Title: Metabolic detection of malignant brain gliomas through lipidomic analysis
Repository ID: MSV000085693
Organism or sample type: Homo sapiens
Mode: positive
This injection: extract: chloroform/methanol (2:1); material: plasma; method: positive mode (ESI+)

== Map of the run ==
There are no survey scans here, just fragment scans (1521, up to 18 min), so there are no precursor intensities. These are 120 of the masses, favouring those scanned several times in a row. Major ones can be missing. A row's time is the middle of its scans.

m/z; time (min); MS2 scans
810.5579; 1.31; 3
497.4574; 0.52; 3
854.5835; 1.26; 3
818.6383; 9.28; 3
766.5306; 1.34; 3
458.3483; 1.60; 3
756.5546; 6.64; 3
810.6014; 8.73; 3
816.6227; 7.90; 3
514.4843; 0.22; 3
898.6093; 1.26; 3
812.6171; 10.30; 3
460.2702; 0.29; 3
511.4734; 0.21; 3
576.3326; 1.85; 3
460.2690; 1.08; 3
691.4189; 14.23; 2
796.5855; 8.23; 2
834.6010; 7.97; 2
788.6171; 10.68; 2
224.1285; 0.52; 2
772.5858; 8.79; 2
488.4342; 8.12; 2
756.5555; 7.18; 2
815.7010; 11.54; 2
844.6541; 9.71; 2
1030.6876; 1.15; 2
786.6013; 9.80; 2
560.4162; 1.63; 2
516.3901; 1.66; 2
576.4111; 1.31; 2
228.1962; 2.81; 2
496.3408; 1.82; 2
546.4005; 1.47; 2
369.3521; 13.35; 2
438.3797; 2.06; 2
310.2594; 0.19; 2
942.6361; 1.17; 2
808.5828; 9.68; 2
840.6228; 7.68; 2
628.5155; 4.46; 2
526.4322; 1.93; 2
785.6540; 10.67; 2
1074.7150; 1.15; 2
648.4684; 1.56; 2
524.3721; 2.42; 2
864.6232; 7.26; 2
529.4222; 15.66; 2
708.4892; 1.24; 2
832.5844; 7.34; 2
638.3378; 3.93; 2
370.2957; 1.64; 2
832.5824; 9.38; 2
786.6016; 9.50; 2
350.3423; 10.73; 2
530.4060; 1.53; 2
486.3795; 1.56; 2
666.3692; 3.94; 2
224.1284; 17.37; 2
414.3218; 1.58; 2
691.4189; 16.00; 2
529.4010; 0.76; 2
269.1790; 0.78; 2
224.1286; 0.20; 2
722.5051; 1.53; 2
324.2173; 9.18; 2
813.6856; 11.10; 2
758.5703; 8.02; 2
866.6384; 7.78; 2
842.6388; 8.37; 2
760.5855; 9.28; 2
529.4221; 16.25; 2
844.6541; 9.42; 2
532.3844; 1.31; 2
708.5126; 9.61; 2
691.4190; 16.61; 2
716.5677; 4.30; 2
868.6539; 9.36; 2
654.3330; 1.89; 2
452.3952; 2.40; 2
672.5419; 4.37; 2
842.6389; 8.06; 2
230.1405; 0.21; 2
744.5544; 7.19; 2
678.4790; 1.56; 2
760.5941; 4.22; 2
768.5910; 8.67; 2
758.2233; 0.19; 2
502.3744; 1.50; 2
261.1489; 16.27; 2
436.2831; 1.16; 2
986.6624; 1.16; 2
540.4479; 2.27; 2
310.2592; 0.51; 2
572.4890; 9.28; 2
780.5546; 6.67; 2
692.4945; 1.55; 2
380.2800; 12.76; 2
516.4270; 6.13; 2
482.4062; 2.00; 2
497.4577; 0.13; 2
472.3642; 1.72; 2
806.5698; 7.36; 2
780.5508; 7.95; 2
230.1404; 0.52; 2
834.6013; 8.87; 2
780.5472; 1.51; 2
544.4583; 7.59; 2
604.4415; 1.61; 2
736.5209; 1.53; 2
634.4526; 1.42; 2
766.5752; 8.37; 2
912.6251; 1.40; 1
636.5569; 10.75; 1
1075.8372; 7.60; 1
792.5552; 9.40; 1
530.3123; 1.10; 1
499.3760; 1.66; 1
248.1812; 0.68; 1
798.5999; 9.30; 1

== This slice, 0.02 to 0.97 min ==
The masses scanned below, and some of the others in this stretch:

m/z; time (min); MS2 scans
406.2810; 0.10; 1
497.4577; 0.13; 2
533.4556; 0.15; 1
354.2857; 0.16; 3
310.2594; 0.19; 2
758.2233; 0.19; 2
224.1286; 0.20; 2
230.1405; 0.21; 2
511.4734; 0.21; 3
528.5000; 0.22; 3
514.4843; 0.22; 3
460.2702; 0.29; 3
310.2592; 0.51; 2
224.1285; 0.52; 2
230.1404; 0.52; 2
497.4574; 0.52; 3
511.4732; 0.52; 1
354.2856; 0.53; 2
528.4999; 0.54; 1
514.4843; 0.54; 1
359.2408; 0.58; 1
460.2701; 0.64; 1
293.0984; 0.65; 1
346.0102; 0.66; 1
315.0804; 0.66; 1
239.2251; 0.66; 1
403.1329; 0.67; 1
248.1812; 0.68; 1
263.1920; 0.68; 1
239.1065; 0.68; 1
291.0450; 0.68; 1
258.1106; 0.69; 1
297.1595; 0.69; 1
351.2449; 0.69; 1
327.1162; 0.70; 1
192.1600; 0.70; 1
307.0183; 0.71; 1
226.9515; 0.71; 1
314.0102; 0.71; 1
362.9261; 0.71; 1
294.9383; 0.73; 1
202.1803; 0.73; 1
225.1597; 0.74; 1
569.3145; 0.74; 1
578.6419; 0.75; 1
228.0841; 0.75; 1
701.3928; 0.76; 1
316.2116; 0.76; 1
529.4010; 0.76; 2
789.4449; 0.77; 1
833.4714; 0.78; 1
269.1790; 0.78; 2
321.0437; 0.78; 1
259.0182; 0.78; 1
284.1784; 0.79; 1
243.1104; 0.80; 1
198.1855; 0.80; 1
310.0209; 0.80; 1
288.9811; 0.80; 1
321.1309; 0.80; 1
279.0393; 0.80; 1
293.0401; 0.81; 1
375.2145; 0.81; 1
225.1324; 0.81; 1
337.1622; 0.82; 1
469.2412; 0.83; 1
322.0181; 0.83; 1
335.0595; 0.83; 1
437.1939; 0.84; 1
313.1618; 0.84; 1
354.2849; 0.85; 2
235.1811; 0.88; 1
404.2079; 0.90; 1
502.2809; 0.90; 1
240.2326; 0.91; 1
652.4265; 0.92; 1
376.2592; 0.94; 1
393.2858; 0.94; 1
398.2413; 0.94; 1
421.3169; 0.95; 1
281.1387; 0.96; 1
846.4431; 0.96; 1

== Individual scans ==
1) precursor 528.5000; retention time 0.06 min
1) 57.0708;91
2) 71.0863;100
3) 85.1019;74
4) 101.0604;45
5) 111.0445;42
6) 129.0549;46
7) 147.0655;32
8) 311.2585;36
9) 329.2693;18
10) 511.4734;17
Likely formula C32H62O4 ([M+NH4]+, ion C32H66NO4+). Class: Fatty Acyls.
Structure candidates for C32H62O4 [M+NH4]+, most likely first:
  bis(11-methyldodecyl) hexanedioate, CC(C)CCCCCCCCCCOC(=O)CCCCC(=O)OCCCCCCCCCCC(C)C 0.23
  ditridecyl hexanedioate, CCCCCCCCCCCCCOC(=O)CCCCC(=O)OCCCCCCCCCCCCC 0.06
  bis(3-butylnonyl) hexanedioate, CCCCCCC(CCCC)CCOC(=O)CCCCC(=O)OCCC(CCCC)CCCCCC 0.05
  not listed 0.66
Peaks:
  57.0708: C4H9+
  71.0863: C5H11+
  85.1019: C6H13+
  101.0604: C5H9O2+
  111.0445: C6H7O2+
  129.0549: C6H9O3+
  147.0655: C6H11O4+
  511.4734: C32H63O4+ loss of NH3

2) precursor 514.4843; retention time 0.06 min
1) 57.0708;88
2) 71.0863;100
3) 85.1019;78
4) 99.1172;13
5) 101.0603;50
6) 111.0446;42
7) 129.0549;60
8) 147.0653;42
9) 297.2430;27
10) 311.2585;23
Likely formula C31H60O4 ([M+NH4]+, ion C31H64NO4+). Class: Fatty Acyls.
Structure candidates for C31H60O4 [M+NH4]+, most likely first:
  1-O-dodecyl 6-O-tridecyl hexanedioate, CCCCCCCCCCCCCOC(=O)CCCCC(=O)OCCCCCCCCCCCC 0.11
  CC(C)CCCCCCCCCCOC(=O)CCCCC(=O)OCCCCCCCCCC(C)C (in silico) 0.04
  not listed 0.85
Peaks:
  57.0708: C4H9+
  71.0863: C5H11+
  85.1019: C6H13+
  99.1172: C7H15+
  101.0603: C5H9O2+
  111.0446: C6H7O2+
  129.0549: C6H9O3+
  147.0653: C6H11O4+

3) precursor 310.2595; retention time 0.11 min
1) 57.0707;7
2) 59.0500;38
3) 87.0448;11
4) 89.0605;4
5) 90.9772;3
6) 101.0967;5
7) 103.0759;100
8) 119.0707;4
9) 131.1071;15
Likely formula C15H32O5 ([M+NH4]+, ion C15H36NO5+). Class: Organooxygen compounds.
Structure candidates for C15H32O5 [M+NH4]+, most likely first:
  CCCCOCCOCCOCOCCOCCCC (in silico) 0.19
  not listed 0.81
Peaks:
  57.0707: C4H9+
  59.0500: C3H7O+
  87.0448: C4H7O2+
  101.0967: C6H13O+
  103.0759: C5H11O2+
  131.1071: C7H15O2+

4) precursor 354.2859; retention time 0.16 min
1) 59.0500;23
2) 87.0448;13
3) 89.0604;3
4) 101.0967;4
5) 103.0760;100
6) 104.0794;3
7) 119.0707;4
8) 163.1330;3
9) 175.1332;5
Likely formula C17H36O6 ([M+NH4]+, ion C17H40NO6+). Class: Organooxygen compounds.
Structure candidates for C17H36O6 [M+NH4]+, most likely first:
  CCCCOCCOCCOCOCCOCCOCCCC 0.42
  not listed 0.58
Peaks:
  59.0500: C3H7O+
  87.0448: C4H7O2+
  103.0760: C5H11O2+
  175.1332: C9H19O3+

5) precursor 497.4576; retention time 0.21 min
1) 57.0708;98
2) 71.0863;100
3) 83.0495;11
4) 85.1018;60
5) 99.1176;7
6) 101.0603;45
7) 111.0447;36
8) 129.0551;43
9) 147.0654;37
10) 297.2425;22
Ion formula C31H61O4+; adduct and structure open. Class: Fatty Acyls.
Peaks:
  57.0708: C4H9+
  71.0863: C5H11+
  83.0495: C5H7O+
  85.1018: C6H13+
  99.1176: C7H15+
  101.0603: C5H9O2+
  111.0447: C6H7O2+
  129.0551: C6H9O3+
  147.0654: C6H11O4+

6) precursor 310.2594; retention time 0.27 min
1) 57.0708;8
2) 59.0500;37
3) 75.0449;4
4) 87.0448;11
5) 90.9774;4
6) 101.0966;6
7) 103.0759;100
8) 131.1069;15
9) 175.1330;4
Likely formula C15H32O5 ([M+NH4]+, ion C15H36NO5+). Class: Organooxygen compounds.
Structure candidates for C15H32O5 [M+NH4]+, most likely first:
  CCCCOCCOCCOCOCCOCCCC (in silico) 0.19
  not listed 0.81
Peaks:
  57.0708: C4H9+
  59.0500: C3H7O+
  75.0449: C3H7O2+
  87.0448: C4H7O2+
  101.0966: C6H13O+
  103.0759: C5H11O2+
  131.1069: C7H15O2+

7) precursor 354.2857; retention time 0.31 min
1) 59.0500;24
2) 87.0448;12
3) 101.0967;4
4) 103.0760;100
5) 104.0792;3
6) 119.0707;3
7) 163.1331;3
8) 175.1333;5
Likely formula C17H36O6 ([M+NH4]+, ion C17H40NO6+). Class: Organooxygen compounds.
Structure candidates for C17H36O6 [M+NH4]+, most likely first:
  CCCCOCCOCCOCOCCOCCOCCCC 0.42
  not listed 0.58
Peaks:
  59.0500: C3H7O+
  87.0448: C4H7O2+
  103.0760: C5H11O2+
  175.1333: C9H19O3+

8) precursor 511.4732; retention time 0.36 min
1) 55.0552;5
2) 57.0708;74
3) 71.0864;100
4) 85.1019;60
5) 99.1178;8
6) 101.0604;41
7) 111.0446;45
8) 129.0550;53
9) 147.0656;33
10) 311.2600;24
Ion formula C32H63O4+; adduct and structure open. Class: Fatty Acyls.
Peaks:
  55.0552: C4H7+
  57.0708: C4H9+
  71.0864: C5H11+
  85.1019: C6H13+
  99.1178: C7H15+
  101.0604: C5H9O2+
  111.0446: C6H7O2+
  129.0550: C6H9O3+
  147.0656: C6H11O4+
  311.2600: C19H35O3+

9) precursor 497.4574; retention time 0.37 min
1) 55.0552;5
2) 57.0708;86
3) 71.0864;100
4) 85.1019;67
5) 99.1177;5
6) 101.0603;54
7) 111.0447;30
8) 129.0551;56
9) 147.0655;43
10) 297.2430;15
Ion formula C31H61O4+; adduct and structure open. Class: Fatty Acyls.
Peaks:
  55.0552: C4H7+
  57.0708: C4H9+
  71.0864: C5H11+
  85.1019: C6H13+
  99.1177: C7H15+
  101.0603: C5H9O2+
  111.0447: C6H7O2+
  129.0551: C6H9O3+
  147.0655: C6H11O4+
  297.2430: C18H33O3+

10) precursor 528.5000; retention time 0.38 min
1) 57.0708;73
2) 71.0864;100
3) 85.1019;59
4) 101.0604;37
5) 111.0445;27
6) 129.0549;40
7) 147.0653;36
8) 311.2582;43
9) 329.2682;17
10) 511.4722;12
Likely formula C32H62O4 ([M+NH4]+, ion C32H66NO4+). Class: Fatty Acyls.
Structure candidates for C32H62O4 [M+NH4]+, most likely first:
  bis(11-methyldodecyl) hexanedioate, CC(C)CCCCCCCCCCOC(=O)CCCCC(=O)OCCCCCCCCCCC(C)C 0.23
  ditridecyl hexanedioate, CCCCCCCCCCCCCOC(=O)CCCCC(=O)OCCCCCCCCCCCCC 0.06
  bis(3-butylnonyl) hexanedioate, CCCCCCC(CCCC)CCOC(=O)CCCCC(=O)OCCC(CCCC)CCCCCC 0.05
  not listed 0.66
Peaks:
  57.0708: C4H9+
  71.0864: C5H11+
  85.1019: C6H13+
  101.0604: C5H9O2+
  111.0445: C6H7O2+
  129.0549: C6H9O3+
  147.0653: C6H11O4+

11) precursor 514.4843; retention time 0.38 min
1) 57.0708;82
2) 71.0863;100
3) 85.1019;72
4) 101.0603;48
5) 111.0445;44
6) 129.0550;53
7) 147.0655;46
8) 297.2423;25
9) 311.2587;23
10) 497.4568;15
Likely formula C31H60O4 ([M+NH4]+, ion C31H64NO4+). Class: Fatty Acyls.
Structure candidates for C31H60O4 [M+NH4]+, most likely first:
  1-O-dodecyl 6-O-tridecyl hexanedioate, CCCCCCCCCCCCCOC(=O)CCCCC(=O)OCCCCCCCCCCCC 0.11
  CC(C)CCCCCCCCCCOC(=O)CCCCC(=O)OCCCCCCCCCC(C)C (in silico) 0.04
  not listed 0.85
Peaks:
  57.0708: C4H9+
  71.0863: C5H11+
  85.1019: C6H13+
  101.0603: C5H9O2+
  111.0445: C6H7O2+
  129.0550: C6H9O3+
  147.0655: C6H11O4+

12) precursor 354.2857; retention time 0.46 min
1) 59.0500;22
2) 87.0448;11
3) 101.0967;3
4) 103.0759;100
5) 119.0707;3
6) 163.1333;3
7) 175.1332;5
Likely formula C17H36O6 ([M+NH4]+, ion C17H40NO6+). Class: Organooxygen compounds.
Structure candidates for C17H36O6 [M+NH4]+, most likely first:
  CCCCOCCOCCOCOCCOCCOCCCC 0.42
  not listed 0.58
Peaks:
  59.0500: C3H7O+
  87.0448: C4H7O2+
  103.0759: C5H11O2+
  175.1332: C9H19O3+

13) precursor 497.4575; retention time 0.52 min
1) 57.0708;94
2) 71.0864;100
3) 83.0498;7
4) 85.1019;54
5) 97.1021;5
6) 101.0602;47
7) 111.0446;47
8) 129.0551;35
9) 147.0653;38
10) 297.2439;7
Ion formula C31H61O4+; adduct and structure open. Class: Fatty Acyls.
Peaks:
  57.0708: C4H9+
  71.0864: C5H11+
  83.0498: C5H7O+
  85.1019: C6H13+
  97.1021: C7H13+
  101.0602: C5H9O2+
  111.0446: C6H7O2+
  129.0551: C6H9O3+
  147.0653: C6H11O4+
  297.2439: C18H33O3+

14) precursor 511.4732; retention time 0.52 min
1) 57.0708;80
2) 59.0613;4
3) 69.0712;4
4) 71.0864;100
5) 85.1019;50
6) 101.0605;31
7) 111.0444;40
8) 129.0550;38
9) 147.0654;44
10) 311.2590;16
Ion formula C32H63O4+; adduct and structure open. Class: Fatty Acyls.
Peaks:
  57.0708: C4H9+
  71.0864: C5H11+
  85.1019: C6H13+
  101.0605: C5H9O2+
  111.0444: C6H7O2+
  129.0550: C6H9O3+
  147.0654: C6H11O4+
  311.2590: C19H35O3+

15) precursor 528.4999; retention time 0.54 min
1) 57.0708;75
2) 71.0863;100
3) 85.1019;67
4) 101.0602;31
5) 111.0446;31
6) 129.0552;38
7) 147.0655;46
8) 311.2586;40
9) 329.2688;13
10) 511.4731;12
Likely formula C32H62O4 ([M+NH4]+, ion C32H66NO4+). Class: Fatty Acyls.
Structure candidates for C32H62O4 [M+NH4]+, most likely first:
  bis(11-methyldodecyl) hexanedioate, CC(C)CCCCCCCCCCOC(=O)CCCCC(=O)OCCCCCCCCCCC(C)C 0.23
  ditridecyl hexanedioate, CCCCCCCCCCCCCOC(=O)CCCCC(=O)OCCCCCCCCCCCCC 0.06
  bis(3-butylnonyl) hexanedioate, CCCCCCC(CCCC)CCOC(=O)CCCCC(=O)OCCC(CCCC)CCCCCC 0.05
  not listed 0.66
Peaks:
  57.0708: C4H9+
  71.0863: C5H11+
  85.1019: C6H13+
  101.0602: C5H9O2+
  111.0446: C6H7O2+
  129.0552: C6H9O3+
  147.0655: C6H11O4+

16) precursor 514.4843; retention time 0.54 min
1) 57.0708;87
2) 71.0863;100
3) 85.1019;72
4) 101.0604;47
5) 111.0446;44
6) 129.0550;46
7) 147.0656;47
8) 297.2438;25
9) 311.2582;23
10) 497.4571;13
Likely formula C31H60O4 ([M+NH4]+, ion C31H64NO4+). Class: Fatty Acyls.
Structure candidates for C31H60O4 [M+NH4]+, most likely first:
  1-O-dodecyl 6-O-tridecyl hexanedioate, CCCCCCCCCCCCCOC(=O)CCCCC(=O)OCCCCCCCCCCCC 0.11
  CC(C)CCCCCCCCCCOC(=O)CCCCC(=O)OCCCCCCCCCC(C)C (in silico) 0.04
  not listed 0.85
Peaks:
  57.0708: C4H9+
  71.0863: C5H11+
  85.1019: C6H13+
  101.0604: C5H9O2+
  111.0446: C6H7O2+
  129.0550: C6H9O3+
  147.0656: C6H11O4+

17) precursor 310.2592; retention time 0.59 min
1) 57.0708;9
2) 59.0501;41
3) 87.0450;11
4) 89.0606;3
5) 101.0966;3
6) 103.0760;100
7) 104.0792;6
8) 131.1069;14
Likely formula C15H32O5 ([M+NH4]+, ion C15H36NO5+). Class: Organooxygen compounds.
Structure candidates for C15H32O5 [M+NH4]+, most likely first:
  CCCCOCCOCCOCOCCOCCCC (in silico) 0.19
  not listed 0.81
Peaks:
  57.0708: C4H9+
  59.0501: C3H7O+
  87.0450: C4H7O2+
  103.0760: C5H11O2+
  131.1069: C7H15O2+

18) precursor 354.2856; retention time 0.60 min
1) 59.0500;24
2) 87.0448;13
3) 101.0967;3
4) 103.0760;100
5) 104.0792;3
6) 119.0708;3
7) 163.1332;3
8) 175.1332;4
Likely formula C17H36O6 ([M+NH4]+, ion C17H40NO6+). Class: Organooxygen compounds.
Structure candidates for C17H36O6 [M+NH4]+, most likely first:
  CCCCOCCOCCOCOCCOCCOCCCC 0.42
  not listed 0.58
Peaks:
  59.0500: C3H7O+
  87.0448: C4H7O2+
  103.0760: C5H11O2+
  175.1332: C9H19O3+

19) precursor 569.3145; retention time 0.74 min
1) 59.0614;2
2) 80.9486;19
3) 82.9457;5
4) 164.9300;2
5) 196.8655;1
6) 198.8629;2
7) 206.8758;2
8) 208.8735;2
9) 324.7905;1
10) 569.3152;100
Best ion formula, uncertain: C24H50NaO13+. This ion alone may not settle the call.

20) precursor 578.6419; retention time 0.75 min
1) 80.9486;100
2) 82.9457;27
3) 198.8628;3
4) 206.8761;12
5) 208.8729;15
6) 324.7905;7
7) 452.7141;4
Likely inorganic or metal-containing ion.

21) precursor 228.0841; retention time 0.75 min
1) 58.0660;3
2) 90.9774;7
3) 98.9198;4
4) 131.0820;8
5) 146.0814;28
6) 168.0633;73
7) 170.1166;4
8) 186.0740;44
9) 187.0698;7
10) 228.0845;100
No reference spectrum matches. No confident formula. Neutral losses: C2H2O to 186.0740, C2H4O2 to 168.0633. Fragments with one fitting formula: 146.0814 C6H12NO3+.

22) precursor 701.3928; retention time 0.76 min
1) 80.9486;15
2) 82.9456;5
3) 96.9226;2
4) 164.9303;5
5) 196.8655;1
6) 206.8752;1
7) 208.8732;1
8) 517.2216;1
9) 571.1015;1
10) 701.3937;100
Best ion formula, uncertain: C30H62NaO16+. This ion alone may not settle the call.

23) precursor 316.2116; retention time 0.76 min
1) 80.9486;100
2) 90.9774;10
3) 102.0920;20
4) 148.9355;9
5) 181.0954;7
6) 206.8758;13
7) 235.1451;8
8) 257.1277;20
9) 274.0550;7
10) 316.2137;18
Best ion formula, uncertain: C16H30NO5+. A better scan would help confirm this. Some main peaks are unassigned, so the spectrum may be mixed.

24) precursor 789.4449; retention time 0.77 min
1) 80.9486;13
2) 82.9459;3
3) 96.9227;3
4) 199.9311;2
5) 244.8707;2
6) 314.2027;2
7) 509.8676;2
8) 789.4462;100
Best ion formula, uncertain: C34H70NaO18+. This ion alone may not settle the call.

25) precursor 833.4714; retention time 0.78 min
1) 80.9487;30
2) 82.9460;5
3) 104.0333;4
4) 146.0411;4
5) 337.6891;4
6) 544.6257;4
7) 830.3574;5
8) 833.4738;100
Best ion formula, uncertain: C36H74NaO19+. This ion alone may not settle the call.

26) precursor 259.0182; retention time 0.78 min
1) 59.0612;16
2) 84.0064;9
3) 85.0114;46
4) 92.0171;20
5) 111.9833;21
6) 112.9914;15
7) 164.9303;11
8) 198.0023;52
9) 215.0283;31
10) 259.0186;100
Likely formula C7H12N2O3S2 ([M+Na]+, ion C7H12N2NaO3S2+).
Structure candidates for C7H12N2O3S2 [M+Na]+, most likely first:
  NC(=O)CSSCC=CCOC(N)=O (in silico) 0.12
  not listed 0.88
Peaks:
  59.0612: C2H7N2+ loss of C5H5NaO3S2
  84.0064: CH3NNaO2+ loss of C6H9NOS2
  85.0114: C4H5S+ loss of C3H7N2NaO3S
  92.0171: C2H6NOS+ loss of C5H6NNaO2S
  111.9833: C2H3NNaOS+ loss of C5H9NO2S
  198.0023: C6H9NNaOS2+ loss of CH3NO2
  259.0186: C7H12N2NaO3S2+ (precursor)

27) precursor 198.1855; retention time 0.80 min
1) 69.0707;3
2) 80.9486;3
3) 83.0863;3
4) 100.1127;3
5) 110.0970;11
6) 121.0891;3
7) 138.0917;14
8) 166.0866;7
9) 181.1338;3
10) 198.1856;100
Best ion formula, uncertain: C12H24NO+.

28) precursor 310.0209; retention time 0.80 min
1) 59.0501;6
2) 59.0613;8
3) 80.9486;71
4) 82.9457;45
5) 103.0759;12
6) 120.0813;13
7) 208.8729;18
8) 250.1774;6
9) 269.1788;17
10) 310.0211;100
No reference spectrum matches. No confident formula. Fragments with one fitting formula: 103.0759 C5H11O2+.

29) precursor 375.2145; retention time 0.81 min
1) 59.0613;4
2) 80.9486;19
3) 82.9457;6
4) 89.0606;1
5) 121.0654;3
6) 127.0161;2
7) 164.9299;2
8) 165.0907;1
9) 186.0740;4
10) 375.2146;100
Best ion formula, uncertain: C20H32NaO5+. A better scan would help confirm this.

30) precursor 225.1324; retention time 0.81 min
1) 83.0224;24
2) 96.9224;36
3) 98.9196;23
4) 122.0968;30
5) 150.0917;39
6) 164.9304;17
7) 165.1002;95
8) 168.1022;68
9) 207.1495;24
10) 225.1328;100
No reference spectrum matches. No confident formula.

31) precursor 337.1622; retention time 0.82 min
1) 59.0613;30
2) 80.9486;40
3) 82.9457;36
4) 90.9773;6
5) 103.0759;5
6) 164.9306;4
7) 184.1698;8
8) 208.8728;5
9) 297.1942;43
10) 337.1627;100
Best ion formula, uncertain: C16H26NaO6+. This ion alone may not settle the call. Some main peaks are unassigned, so the spectrum may be mixed.

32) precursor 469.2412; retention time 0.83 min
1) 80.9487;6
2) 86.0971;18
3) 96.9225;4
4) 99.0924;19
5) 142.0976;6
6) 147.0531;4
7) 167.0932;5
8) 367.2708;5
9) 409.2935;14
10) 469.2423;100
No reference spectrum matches. No confident formula. Fragments with one fitting formula: 167.0932 C7H11N4O+, 99.0924 C5H11N2+, 86.0971 C5H12N+.

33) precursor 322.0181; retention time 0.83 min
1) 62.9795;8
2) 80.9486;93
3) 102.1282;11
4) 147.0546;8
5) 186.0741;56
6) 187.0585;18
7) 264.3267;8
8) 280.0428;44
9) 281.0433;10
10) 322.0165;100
Likely inorganic or metal-containing ion. A better scan would help confirm this.

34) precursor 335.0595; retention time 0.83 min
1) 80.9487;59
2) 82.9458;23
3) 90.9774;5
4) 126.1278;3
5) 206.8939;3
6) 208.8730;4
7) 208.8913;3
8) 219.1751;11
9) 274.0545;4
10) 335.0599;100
Likely inorganic or metal-containing ion.

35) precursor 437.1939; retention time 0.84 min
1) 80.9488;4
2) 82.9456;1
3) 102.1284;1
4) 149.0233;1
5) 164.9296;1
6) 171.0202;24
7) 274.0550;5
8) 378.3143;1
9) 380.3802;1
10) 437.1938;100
Best ion formula, uncertain: C24H30NaO6+. A better scan would help confirm this.

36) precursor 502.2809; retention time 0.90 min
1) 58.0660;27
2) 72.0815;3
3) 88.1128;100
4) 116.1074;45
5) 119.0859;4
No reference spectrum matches. Candidate ion formulas, none certain: C28H40NO7+ 0.65. Fragments with one fitting formula: 116.1074 C6H14NO+, 88.1128 C5H14N+.

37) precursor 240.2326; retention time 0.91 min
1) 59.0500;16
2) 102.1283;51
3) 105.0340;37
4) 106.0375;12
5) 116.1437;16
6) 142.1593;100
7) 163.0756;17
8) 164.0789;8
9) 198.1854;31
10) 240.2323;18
Best ion formula, uncertain: C15H30NO+.
Peaks:
  59.0500: C3H7O+ loss of C12H23N
  102.1283: C6H16N+ loss of C9H14O
  116.1437: C7H18N+ loss of C8H12O
  142.1593: C9H20N+ loss of C6H10O
  198.1854: C12H24NO+ loss of C3H6
  240.2323: C15H30NO+ (precursor)

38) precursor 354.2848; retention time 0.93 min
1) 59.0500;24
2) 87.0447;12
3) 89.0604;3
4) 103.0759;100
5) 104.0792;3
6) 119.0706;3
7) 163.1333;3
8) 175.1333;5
Likely formula C17H36O6 ([M+NH4]+, ion C17H40NO6+). Class: Organooxygen compounds.
Structure candidates for C17H36O6 [M+NH4]+, most likely first:
  CCCCOCCOCCOCOCCOCCOCCCC 0.42
  not listed 0.58
Peaks:
  59.0500: C3H7O+
  87.0447: C4H7O2+
  103.0759: C5H11O2+
  175.1333: C9H19O3+

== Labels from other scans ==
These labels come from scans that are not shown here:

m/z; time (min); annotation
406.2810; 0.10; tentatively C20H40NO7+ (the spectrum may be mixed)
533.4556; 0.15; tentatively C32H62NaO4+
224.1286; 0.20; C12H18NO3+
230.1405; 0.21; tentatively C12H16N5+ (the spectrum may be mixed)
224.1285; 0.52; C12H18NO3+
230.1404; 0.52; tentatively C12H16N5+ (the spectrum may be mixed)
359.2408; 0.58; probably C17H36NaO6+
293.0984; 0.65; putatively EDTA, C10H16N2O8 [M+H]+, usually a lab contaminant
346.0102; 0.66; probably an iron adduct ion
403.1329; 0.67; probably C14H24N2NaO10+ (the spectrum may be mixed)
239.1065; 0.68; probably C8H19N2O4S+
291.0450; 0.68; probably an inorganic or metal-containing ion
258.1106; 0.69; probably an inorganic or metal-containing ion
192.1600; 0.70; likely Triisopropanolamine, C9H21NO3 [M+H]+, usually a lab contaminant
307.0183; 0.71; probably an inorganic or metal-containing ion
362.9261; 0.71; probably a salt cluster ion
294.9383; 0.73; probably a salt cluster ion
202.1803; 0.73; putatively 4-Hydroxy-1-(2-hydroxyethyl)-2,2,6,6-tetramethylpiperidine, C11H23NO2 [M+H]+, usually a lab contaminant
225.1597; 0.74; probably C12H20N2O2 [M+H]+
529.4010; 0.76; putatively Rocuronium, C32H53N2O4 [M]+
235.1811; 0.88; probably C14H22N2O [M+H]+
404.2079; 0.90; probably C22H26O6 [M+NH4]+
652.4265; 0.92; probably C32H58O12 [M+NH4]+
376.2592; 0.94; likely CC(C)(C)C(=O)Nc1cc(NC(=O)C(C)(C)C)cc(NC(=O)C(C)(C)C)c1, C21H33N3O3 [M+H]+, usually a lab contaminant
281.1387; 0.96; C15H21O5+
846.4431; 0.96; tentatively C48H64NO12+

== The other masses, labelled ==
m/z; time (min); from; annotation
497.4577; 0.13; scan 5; C31H61O4+
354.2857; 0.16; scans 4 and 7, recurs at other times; probably C17H36O6 [M+NH4]+ (perhaps background, or a peak's tail)
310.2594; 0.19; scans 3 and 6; probably C15H32O5 [M+NH4]+
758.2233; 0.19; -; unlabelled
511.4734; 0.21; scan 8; C32H63O4+
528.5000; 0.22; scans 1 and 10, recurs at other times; probably C32H62O4 [M+NH4]+ (perhaps background, or a peak's tail)
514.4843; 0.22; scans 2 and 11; probably C31H60O4 [M+NH4]+
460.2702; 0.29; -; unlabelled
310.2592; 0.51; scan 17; probably C15H32O5 [M+NH4]+
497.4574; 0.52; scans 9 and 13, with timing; probably [M+H]+ of the molecule that gives 514.4843 (C31H60O4)
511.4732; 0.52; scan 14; C32H63O4+
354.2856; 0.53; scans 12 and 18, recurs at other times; probably C17H36O6 [M+NH4]+ (perhaps background, or a peak's tail)
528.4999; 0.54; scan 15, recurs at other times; probably C32H62O4 [M+NH4]+ (perhaps background, or a peak's tail)
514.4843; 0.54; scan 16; probably C31H60O4 [M+NH4]+
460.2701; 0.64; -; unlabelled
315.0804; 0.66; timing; probably [M+Na]+ of the molecule that gives 293.0984 (putatively EDTA), usually a lab contaminant
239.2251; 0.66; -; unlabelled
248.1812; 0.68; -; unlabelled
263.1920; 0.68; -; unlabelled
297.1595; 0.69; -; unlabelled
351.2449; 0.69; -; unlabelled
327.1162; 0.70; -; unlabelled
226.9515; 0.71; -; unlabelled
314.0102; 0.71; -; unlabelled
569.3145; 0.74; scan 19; tentatively C24H50NaO13+
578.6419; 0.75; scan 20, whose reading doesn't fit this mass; unlabelled
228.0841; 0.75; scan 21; unlabelled
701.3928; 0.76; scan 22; tentatively C30H62NaO16+
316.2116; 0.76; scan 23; tentatively C16H30NO5+ (the spectrum may be mixed)
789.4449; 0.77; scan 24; tentatively C34H70NaO18+
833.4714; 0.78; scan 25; tentatively C36H74NaO19+
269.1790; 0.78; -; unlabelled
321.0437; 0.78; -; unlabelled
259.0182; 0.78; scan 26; probably C7H12N2O3S2 [M+Na]+
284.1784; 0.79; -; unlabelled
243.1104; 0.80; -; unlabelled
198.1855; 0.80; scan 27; tentatively C12H24NO+
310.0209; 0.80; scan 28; unlabelled
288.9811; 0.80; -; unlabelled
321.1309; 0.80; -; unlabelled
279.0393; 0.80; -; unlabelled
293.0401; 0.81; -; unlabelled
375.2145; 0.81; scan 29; tentatively C20H32NaO5+
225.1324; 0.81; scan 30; unlabelled
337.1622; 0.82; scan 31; tentatively C16H26NaO6+ (the spectrum may be mixed)
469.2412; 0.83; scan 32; unlabelled
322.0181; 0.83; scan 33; probably an inorganic or metal-containing ion
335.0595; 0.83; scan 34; probably an inorganic or metal-containing ion
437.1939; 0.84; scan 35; tentatively C24H30NaO6+
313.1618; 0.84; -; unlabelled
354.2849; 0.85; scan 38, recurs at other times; probably C17H36O6 [M+NH4]+ (perhaps background, or a peak's tail)
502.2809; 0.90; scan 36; unlabelled
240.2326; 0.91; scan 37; tentatively C15H30NO+
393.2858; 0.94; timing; probably [M+NH4]+ of the molecule that gives 376.2592 (C21H33N3O3), usually a lab contaminant
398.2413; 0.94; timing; probably [M+Na]+ of the molecule that gives 376.2592 (C21H33N3O3), usually a lab contaminant
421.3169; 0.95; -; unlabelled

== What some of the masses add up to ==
- At 0.54 min, 2 masses probably come from one molecule, C31H60O4: 514.4843 [M+NH4]+ and 497.4574 [M+H]+.
- At 0.65 min, 2 masses probably come from one molecule, putatively EDTA (C10H16N2O8), usually a lab contaminant: 293.0984 [M+H]+ and 315.0804 [M+Na]+.
- At 0.94 min, 3 masses probably come from one molecule, likely CC(C)(C)C(=O)Nc1cc(NC(=O)C(C)(C)C)cc(NC(=O)C(C)(C)C)c1 (C21H33N3O3), usually a lab contaminant: 376.2592 [M+H]+, 398.2413 [M+Na]+ and 393.2858 [M+NH4]+.